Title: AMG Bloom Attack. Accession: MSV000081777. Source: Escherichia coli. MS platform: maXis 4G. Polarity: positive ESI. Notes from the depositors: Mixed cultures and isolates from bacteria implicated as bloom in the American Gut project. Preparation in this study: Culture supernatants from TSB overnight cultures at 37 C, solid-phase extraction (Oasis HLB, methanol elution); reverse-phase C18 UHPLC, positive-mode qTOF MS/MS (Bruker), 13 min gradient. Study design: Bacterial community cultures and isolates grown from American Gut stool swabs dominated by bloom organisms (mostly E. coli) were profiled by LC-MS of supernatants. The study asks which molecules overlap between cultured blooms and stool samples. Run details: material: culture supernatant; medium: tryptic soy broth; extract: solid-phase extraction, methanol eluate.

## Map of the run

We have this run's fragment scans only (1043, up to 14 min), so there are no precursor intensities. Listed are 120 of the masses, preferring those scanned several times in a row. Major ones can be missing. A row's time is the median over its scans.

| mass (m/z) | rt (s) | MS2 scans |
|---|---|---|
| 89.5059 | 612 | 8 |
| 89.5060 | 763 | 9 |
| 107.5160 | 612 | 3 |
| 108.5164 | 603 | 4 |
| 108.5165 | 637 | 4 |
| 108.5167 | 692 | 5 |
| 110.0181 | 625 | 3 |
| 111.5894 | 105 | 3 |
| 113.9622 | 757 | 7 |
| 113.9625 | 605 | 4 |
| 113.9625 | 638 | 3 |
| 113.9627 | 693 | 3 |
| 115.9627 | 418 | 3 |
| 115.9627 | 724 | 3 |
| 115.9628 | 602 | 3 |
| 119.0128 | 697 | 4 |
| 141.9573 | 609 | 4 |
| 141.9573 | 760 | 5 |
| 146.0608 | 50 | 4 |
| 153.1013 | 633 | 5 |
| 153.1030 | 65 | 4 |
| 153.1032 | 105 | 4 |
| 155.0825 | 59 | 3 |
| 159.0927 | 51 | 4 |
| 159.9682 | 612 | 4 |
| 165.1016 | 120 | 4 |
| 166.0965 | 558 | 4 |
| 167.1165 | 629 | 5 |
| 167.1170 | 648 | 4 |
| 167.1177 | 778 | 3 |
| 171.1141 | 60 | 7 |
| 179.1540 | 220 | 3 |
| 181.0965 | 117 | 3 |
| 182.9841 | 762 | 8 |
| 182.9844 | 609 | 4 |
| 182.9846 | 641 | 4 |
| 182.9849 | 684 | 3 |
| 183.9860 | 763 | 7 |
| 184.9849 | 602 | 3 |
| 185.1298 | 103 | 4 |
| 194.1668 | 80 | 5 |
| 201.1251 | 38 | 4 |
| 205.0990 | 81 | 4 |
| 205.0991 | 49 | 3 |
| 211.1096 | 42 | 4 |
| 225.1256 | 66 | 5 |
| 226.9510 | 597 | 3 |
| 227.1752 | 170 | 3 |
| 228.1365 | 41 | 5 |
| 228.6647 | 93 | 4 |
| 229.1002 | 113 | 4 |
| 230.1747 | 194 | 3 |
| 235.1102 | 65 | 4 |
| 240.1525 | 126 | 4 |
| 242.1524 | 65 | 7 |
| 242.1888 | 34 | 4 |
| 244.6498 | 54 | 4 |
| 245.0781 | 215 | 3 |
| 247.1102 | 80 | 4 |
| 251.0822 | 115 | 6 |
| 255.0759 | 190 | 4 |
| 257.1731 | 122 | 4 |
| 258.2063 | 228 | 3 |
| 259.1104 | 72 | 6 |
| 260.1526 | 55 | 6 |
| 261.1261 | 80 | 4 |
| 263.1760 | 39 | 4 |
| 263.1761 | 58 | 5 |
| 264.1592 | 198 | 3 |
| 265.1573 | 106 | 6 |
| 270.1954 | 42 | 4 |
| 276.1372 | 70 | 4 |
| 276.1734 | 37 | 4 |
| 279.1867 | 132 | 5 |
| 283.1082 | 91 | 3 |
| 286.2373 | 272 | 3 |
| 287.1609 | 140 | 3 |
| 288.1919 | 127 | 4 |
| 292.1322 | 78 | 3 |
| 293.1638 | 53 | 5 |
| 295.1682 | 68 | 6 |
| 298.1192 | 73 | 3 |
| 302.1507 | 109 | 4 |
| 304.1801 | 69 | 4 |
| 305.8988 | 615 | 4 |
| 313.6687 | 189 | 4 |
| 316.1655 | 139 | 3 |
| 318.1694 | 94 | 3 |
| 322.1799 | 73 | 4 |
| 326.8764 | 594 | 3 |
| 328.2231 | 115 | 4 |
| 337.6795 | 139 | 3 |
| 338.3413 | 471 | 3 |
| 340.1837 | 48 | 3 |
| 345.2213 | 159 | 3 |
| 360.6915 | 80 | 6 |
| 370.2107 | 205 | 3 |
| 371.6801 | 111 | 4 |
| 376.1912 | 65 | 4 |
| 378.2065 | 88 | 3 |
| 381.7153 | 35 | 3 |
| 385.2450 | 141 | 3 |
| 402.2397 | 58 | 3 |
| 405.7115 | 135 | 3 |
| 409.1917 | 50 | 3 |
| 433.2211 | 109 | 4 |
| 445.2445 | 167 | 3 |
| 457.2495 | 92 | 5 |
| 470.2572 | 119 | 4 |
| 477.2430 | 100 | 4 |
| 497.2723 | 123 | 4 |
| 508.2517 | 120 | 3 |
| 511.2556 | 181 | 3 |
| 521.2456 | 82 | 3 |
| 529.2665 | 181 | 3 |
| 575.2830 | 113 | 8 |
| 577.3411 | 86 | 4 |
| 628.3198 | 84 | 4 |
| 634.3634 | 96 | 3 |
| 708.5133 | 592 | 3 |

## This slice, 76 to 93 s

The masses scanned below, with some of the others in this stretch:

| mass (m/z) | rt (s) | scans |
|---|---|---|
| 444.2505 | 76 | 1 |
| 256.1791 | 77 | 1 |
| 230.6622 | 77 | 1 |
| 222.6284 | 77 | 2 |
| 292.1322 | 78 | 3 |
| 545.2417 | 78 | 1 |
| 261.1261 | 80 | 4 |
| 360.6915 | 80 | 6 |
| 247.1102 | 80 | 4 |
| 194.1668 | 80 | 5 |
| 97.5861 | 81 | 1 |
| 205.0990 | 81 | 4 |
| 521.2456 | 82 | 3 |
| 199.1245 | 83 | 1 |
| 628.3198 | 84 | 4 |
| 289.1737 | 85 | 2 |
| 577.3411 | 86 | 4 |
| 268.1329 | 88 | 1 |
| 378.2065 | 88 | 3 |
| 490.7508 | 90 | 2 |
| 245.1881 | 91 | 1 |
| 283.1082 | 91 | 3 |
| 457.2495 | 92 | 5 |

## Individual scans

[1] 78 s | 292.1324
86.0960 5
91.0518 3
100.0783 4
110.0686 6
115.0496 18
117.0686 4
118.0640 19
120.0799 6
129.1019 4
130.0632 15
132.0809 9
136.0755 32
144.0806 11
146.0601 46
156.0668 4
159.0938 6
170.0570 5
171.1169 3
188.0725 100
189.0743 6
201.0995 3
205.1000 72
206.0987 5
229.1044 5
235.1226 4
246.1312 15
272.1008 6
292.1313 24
Composition C14H18N3O4+; not identified further.

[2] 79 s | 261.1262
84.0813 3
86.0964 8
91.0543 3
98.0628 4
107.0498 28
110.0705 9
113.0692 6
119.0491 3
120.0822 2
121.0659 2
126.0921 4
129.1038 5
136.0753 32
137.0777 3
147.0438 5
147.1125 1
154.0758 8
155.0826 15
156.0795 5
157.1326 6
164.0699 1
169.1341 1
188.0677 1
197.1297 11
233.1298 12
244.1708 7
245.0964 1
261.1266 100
Precursor loses CO to 233.1298. By mass alone: 126.0921 C7H12NO+, 91.0543 C7H7+, 86.0964 C5H12N+, 84.0813 C5H10N+. No confident formula. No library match.

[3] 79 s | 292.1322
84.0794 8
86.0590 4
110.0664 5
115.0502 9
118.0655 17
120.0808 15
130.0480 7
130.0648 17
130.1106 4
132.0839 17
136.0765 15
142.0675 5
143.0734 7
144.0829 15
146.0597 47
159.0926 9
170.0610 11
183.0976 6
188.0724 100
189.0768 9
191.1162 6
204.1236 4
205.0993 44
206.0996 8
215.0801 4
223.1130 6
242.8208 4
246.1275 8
Composition C14H18N3O4+; not identified further.

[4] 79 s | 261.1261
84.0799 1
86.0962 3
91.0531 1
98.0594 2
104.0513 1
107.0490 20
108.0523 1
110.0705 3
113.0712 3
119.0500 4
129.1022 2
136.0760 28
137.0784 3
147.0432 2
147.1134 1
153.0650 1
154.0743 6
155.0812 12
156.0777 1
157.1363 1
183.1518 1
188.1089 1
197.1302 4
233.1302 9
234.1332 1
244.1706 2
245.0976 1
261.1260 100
Precursor loses CO to 233.1302. By mass alone: 113.0712 C5H9N2O+, 86.0962 C5H12N+. Formula candidates: C11H21N2O3S+ 0.27. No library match.

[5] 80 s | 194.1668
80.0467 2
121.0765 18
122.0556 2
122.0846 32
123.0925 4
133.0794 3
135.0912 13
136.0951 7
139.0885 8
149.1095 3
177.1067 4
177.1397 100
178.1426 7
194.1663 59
Composition C11H20N3+; not identified further. A better scan would help confirm this.

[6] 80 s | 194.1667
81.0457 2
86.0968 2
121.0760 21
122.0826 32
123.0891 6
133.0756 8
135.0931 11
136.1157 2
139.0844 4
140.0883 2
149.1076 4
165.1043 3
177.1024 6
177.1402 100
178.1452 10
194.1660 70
Composition C11H20N3+; not identified further. A better scan would help confirm this.

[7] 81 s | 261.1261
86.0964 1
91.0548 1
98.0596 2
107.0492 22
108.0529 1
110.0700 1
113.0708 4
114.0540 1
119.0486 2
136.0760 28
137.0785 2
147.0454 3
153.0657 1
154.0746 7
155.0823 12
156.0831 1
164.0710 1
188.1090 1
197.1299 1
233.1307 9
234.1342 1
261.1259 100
Precursor loses CO to 233.1307. By mass alone: 113.0708 C5H9N2O+. Formula candidates: C11H21N2O3S+ 0.42. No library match.

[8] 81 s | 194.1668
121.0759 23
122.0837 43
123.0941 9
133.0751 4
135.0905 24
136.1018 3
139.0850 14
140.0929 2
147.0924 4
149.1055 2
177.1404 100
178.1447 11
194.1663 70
Composition C11H20N3+; not identified further. A better scan would help confirm this.

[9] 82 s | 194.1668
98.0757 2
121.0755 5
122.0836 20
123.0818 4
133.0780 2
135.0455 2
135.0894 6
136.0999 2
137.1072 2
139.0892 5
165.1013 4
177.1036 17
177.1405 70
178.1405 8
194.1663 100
Composition C11H20N3+; not identified further. A better scan would help confirm this.

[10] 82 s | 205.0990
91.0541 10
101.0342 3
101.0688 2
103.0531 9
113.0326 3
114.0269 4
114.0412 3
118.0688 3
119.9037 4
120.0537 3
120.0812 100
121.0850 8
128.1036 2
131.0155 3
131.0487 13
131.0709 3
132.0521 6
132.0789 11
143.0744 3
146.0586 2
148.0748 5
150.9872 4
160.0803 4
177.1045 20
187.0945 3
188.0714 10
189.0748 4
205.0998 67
Precursor loses NH3 to 188.0714, CO to 177.1045. Formula candidates: C11H13N2O2+ 0.72. The first would be C11H12N2O2 as [M+H]+. If C11H13N2O2+: fragment formulas: 188.0714 C11H10NO2+, 148.0748 C9H10NO+, 132.0789 C9H10N+, 131.0487 C9H7O+, 120.0812 C8H10N+, 103.0531 C8H7+, 91.0541 C7H7+. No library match.

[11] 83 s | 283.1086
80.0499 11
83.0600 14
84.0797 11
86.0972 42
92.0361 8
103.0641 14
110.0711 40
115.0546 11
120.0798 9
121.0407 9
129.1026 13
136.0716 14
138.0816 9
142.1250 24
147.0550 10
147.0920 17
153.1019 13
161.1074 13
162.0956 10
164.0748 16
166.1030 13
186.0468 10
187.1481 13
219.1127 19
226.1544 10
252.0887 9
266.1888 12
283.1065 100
Tentatively cyclo(tyrosyl-prolyl), O=C1NC(Cc2ccc(O)cc2)C(=O)N2CCCC12 or a related isomer (C14H16N2O3, [M+Na]+). This ion alone may not settle the call.
Peaks: 283.1065: C14H16N2NaO3+ precursor; 219.1127: C12H15N2O2+ loss of C2HNaO; 161.1074: C10H13N2+ loss of C4H3NaO3; 153.1019: C8H13N2O+ loss of C6H3NaO2; 147.0920: C9H11N2+ loss of C5H5NaO3; 147.0550: C8H7N2O+ loss of C6H9NaO2; 136.0716: C6H11NNaO+ loss of C8H5NO2; 129.1026: C6H13N2O+ loss of C8H3NaO2; 120.0798: C8H10N+ loss of C6H6NNaO3; 115.0546: C9H7+ loss of C5H9N2NaO3; 86.0972: C5H12N+ loss of C9H4NNaO3; 84.0797: C5H10N+ loss of C9H6NNaO3; 83.0600: C4H7N2+; 80.0499: C5H6N+

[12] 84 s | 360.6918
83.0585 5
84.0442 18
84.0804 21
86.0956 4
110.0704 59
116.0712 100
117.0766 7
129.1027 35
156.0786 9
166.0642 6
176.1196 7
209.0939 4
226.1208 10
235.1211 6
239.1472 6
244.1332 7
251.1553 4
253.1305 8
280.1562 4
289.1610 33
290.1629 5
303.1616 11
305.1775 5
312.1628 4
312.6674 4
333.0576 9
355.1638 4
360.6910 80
By mass alone: 129.1027 C6H13N2O+, 116.0712 C5H10NO2+, 84.0804 C5H10N+, 84.0442 C4H6NO+. No confident formula. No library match.

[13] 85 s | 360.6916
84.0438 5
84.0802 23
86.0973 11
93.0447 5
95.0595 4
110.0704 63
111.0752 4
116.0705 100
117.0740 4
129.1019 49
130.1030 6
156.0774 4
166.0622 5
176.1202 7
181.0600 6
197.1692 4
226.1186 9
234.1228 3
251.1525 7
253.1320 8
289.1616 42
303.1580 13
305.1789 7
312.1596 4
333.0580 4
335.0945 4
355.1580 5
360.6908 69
By mass alone: 116.0705 C5H10NO2+, 86.0973 C5H12N+, 84.0802 C5H10N+. No confident formula. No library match.

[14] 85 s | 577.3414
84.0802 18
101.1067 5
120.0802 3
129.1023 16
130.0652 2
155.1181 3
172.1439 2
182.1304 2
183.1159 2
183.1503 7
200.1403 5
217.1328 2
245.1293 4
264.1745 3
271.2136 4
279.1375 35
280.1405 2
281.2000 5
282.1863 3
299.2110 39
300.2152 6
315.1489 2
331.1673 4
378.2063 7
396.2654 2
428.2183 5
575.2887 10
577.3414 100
By mass alone: 130.0652 C9H8N+, 101.1067 C5H13N2+, 84.0802 C5H10N+. No confident formula. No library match.

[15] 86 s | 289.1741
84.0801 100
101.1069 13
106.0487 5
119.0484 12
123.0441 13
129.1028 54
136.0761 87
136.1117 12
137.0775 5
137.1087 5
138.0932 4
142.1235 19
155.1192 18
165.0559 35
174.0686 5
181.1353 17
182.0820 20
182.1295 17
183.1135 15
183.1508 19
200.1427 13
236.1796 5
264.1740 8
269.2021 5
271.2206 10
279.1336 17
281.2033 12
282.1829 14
By mass alone: 142.1235 C8H16NO+, 136.1117 C9H14N+, 129.1028 C6H13N2O+, 101.1069 C5H13N2+, 84.0801 C5H10N+. No confident formula. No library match.

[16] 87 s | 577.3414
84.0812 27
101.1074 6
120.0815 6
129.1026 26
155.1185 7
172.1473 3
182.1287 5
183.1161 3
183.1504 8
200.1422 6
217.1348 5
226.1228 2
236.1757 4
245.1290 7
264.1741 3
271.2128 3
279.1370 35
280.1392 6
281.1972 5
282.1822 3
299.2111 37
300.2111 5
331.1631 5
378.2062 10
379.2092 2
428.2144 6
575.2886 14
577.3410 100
By mass alone: 155.1185 C8H15N2O+, 101.1074 C5H13N2+, 84.0812 C5H10N+. No confident formula. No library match.

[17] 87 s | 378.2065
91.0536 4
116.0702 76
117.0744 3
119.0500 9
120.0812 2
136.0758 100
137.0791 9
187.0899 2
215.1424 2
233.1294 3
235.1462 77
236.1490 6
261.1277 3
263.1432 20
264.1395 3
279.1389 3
[M+H]+ of C19H27N3O5; probably Tyr-Val-Pro, CC(C)C(NC(=O)C(N)Cc1ccc(O)cc1)C(=O)N1CCCC1C(=O)O or a near isomer.
Peaks: 235.1462: C18H19+; 136.0758: C8H10NO+; 119.0500: C8H7O+; 116.0702: C5H10NO2+

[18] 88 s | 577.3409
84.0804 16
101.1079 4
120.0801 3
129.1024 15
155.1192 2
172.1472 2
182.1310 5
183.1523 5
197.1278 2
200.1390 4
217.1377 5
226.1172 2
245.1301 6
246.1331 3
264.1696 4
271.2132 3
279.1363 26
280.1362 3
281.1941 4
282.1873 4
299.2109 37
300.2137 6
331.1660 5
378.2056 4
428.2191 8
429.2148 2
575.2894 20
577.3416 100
By mass alone: 101.1079 C5H13N2+, 84.0804 C5H10N+. No confident formula. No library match.

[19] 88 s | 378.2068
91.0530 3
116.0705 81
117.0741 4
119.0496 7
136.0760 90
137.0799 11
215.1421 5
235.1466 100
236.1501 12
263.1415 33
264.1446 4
C19H28N3O5+; most likely C19H27N3O5 as [M+H]+. No structure assigned. Class: Carboxylic acids and derivatives.
Peaks: 235.1466: C18H19+; 215.1421: C15H19O+ loss of C4H9N3O4; 136.0760: C8H10NO+; 119.0496: C8H7O+; 116.0705: C5H10NO2+
Ranked candidates for C19H27N3O5 [M+H]+: Val-Tyr-Pro, CC(C)C(N)C(=O)NC(Cc1ccc(O)cc1)C(=O)N1CCCC1C(=O)O, p=27%; Tyr-Val-Pro, CC(C)C(NC(=O)C(N)Cc1ccc(O)cc1)C(=O)N1CCCC1C(=O)O, p=20%; not listed, p=53%

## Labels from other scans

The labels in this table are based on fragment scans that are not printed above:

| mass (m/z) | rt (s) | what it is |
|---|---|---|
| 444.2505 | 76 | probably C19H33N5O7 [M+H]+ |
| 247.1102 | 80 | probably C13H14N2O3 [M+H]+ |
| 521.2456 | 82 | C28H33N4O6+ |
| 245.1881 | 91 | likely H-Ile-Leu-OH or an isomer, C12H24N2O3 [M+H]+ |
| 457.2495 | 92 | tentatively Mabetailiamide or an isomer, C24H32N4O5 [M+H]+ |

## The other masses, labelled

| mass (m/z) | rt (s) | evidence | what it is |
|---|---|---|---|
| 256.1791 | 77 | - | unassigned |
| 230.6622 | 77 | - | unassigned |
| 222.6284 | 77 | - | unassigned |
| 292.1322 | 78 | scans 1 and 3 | probably C14H18N3O4+ |
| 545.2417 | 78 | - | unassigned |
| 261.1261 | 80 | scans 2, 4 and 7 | unassigned |
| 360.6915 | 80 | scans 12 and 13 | unassigned |
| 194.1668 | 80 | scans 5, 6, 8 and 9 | probably C11H20N3+ |
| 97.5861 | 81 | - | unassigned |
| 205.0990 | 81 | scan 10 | unassigned |
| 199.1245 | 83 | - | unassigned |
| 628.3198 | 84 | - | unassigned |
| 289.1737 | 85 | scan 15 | unassigned |
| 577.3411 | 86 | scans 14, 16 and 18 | unassigned |
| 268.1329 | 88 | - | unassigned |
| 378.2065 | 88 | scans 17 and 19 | likely Tyr-Val-Pro or an isomer, C19H27N3O5 [M+H]+ |
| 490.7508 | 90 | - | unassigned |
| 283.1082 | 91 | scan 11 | tentatively cyclo(tyrosyl-prolyl) or an isomer, C14H16N2O3 [M+Na]+ |